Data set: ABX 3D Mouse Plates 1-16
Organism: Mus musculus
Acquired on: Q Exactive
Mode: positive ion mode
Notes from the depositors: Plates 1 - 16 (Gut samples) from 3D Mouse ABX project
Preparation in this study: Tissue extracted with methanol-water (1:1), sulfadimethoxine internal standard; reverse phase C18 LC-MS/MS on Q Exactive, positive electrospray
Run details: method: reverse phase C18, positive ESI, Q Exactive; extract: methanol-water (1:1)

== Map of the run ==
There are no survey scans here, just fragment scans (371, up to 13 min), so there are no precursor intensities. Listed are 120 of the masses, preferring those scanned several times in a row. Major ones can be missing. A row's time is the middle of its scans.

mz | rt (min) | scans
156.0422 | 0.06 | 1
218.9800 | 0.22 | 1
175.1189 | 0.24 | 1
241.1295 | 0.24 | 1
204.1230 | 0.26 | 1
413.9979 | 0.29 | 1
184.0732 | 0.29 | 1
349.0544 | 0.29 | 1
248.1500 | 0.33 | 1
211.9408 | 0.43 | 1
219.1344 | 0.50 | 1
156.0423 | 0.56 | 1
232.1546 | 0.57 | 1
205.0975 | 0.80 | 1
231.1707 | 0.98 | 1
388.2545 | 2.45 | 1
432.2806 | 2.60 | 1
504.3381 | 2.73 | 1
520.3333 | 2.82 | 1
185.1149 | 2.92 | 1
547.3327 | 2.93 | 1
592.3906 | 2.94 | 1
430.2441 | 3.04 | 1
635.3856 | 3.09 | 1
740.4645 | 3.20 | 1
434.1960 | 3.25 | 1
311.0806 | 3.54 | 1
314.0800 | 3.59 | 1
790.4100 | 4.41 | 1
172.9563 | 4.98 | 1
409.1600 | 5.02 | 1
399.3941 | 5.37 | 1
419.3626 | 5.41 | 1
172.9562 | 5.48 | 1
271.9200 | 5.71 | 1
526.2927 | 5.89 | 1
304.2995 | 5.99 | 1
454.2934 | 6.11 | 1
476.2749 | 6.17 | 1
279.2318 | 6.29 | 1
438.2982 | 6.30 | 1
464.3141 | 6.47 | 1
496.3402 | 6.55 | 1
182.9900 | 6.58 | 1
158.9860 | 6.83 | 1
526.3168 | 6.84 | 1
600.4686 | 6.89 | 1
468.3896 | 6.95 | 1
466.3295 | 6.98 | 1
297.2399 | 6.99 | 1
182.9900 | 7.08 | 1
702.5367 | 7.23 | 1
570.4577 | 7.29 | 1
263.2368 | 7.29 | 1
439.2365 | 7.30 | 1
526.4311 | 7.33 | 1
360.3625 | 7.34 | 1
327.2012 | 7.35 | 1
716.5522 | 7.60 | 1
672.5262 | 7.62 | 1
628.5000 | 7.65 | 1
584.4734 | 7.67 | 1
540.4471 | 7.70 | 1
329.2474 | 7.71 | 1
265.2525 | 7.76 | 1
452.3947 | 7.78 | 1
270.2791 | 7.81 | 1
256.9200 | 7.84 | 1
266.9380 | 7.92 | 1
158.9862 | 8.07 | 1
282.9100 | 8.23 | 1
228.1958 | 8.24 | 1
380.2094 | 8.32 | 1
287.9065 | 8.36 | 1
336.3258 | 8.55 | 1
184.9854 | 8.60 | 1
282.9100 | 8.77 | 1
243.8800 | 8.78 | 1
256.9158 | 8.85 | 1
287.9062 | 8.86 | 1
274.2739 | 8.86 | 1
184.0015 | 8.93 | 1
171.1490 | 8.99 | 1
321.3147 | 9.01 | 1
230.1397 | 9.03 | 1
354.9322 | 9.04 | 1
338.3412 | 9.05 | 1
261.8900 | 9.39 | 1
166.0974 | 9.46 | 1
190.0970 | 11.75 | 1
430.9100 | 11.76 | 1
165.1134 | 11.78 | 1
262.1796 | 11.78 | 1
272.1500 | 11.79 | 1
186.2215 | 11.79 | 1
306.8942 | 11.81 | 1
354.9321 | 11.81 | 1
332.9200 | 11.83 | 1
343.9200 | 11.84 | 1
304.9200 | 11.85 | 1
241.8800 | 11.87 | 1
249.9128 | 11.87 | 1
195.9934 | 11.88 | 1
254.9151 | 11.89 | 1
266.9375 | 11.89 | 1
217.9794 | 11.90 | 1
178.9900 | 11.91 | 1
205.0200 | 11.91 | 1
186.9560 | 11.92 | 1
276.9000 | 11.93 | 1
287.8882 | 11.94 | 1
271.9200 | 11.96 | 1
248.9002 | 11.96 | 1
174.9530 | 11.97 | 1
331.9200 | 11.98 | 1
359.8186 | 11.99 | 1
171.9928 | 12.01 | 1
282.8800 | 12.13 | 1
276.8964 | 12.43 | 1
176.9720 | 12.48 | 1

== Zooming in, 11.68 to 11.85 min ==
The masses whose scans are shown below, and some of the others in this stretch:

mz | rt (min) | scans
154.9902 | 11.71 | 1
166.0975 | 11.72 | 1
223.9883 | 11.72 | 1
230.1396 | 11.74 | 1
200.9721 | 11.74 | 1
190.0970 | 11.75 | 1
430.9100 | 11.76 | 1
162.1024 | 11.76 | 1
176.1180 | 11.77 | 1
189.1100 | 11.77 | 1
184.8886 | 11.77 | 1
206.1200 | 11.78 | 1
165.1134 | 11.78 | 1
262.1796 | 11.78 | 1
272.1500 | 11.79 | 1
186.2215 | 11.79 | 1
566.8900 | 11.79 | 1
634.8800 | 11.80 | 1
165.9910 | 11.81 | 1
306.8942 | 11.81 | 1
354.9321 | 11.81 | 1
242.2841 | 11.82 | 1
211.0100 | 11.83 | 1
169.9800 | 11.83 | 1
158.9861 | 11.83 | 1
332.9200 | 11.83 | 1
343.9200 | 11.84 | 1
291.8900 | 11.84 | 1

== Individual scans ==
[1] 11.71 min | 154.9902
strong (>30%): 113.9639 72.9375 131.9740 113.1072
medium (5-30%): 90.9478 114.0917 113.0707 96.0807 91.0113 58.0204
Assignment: Reads as inorganic or metal-containing ion. Confidence 0.80.

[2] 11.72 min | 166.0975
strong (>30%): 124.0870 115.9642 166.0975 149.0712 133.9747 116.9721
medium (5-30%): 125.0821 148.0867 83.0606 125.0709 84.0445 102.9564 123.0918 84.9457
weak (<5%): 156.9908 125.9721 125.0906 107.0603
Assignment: Ion formula C8H12N3O+; adduct and structure open. A better scan would help confirm this.

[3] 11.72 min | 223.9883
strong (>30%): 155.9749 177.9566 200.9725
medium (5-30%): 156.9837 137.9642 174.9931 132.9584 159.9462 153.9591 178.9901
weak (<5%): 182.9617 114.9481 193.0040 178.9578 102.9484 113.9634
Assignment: Reads as inorganic or metal-containing ion. Confidence 0.80.

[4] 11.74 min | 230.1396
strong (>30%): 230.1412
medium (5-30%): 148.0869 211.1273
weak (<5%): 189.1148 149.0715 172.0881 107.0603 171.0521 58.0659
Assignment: Ion formula probably C12H16N5+. Confidence 0.56.
Peak assignments: 58.0659: C3H8N+; 107.0603: C6H7N2+; 148.0869: C8H10N3+; 172.0881: C10H10N3+; 230.1412: C12H16N5+ (precursor)
Ranked candidates for C12H15N5 [M+H]+: Cc1cc(Nc2cc(C)nc(C)n2)nc(C)n1 0.18; not listed 0.82

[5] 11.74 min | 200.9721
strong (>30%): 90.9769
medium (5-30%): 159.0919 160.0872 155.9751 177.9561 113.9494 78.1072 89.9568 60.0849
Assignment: Reads as inorganic or metal-containing ion. Confidence 0.80.

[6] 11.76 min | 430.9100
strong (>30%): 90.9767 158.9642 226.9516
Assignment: Reads as salt cluster ion. Confidence 0.80.

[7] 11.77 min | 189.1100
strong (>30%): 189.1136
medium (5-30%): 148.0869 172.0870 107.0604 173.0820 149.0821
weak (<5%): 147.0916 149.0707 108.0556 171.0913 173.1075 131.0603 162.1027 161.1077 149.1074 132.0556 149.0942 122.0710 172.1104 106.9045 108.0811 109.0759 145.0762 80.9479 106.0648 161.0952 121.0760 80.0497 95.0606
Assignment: No annotation.

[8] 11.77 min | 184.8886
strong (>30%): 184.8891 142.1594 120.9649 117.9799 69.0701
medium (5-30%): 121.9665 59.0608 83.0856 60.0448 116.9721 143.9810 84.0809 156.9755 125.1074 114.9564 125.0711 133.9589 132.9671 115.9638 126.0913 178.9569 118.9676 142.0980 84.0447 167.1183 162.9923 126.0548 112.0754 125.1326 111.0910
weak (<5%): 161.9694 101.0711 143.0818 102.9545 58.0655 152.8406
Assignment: Reads as inorganic or metal-containing ion. A better scan would help confirm this. Confidence 0.78.

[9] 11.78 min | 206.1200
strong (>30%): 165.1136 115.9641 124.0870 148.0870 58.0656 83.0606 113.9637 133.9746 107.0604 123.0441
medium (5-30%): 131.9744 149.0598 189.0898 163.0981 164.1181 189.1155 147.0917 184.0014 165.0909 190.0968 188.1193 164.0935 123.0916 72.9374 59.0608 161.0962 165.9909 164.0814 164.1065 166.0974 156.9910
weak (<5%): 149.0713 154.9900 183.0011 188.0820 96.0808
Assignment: Unknown.

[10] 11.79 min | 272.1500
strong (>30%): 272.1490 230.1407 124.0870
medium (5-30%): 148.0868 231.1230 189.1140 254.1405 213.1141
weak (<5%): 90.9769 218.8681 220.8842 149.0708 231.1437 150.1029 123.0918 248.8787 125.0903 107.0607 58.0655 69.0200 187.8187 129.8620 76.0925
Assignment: Precursor loses H2O to 254.1405, C2H2O to 230.1407.

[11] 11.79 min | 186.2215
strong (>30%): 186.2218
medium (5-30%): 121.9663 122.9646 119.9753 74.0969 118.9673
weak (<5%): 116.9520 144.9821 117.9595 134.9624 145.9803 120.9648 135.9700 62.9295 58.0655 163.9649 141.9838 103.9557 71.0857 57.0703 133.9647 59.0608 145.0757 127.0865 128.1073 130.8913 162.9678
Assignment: Ion formula probably C12H28N+.

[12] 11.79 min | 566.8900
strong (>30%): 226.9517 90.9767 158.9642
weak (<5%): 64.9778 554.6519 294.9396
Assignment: Reads as salt cluster ion. Confidence 0.80.

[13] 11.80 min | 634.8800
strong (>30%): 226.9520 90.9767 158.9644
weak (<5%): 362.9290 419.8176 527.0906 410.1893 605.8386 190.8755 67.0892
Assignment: Reads as salt cluster ion. Confidence 0.80.

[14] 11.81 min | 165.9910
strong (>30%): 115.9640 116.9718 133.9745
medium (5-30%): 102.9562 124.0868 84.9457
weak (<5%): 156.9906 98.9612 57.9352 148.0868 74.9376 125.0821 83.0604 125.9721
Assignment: Reads as inorganic or metal-containing ion. Confidence 0.80.

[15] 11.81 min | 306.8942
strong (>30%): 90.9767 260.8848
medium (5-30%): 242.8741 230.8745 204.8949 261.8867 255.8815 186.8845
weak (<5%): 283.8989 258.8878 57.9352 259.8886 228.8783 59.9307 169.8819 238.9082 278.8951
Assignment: Reads as inorganic or metal-containing ion. Confidence 0.80.

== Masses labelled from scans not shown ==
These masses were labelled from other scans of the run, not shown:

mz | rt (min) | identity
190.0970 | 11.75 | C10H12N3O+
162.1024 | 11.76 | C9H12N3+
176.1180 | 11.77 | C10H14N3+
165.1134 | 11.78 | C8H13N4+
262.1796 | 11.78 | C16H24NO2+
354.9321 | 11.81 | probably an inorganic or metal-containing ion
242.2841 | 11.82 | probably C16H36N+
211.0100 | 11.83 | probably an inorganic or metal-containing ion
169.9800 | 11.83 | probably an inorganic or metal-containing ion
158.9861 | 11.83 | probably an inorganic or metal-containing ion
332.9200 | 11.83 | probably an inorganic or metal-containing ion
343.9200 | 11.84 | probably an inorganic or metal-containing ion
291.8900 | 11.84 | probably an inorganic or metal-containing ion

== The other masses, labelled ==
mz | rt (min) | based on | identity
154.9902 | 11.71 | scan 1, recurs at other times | probably an inorganic or metal-containing ion (perhaps background, or a peak's tail)
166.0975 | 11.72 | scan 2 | probably C8H12N3O+
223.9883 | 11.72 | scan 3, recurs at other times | probably an inorganic or metal-containing ion (perhaps background, or a peak's tail)
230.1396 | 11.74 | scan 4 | tentatively C12H16N5+
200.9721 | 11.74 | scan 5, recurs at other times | probably an inorganic or metal-containing ion (perhaps background, or a peak's tail)
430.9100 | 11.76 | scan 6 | probably a salt cluster ion
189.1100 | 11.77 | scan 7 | unlabelled
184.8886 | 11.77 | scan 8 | probably an inorganic or metal-containing ion
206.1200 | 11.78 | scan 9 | unlabelled
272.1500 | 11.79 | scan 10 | unlabelled
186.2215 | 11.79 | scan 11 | tentatively C12H28N+
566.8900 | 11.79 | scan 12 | probably a salt cluster ion
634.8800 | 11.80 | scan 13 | probably a salt cluster ion
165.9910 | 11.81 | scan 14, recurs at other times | probably an inorganic or metal-containing ion (perhaps background, or a peak's tail)
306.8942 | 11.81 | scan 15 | probably an inorganic or metal-containing ion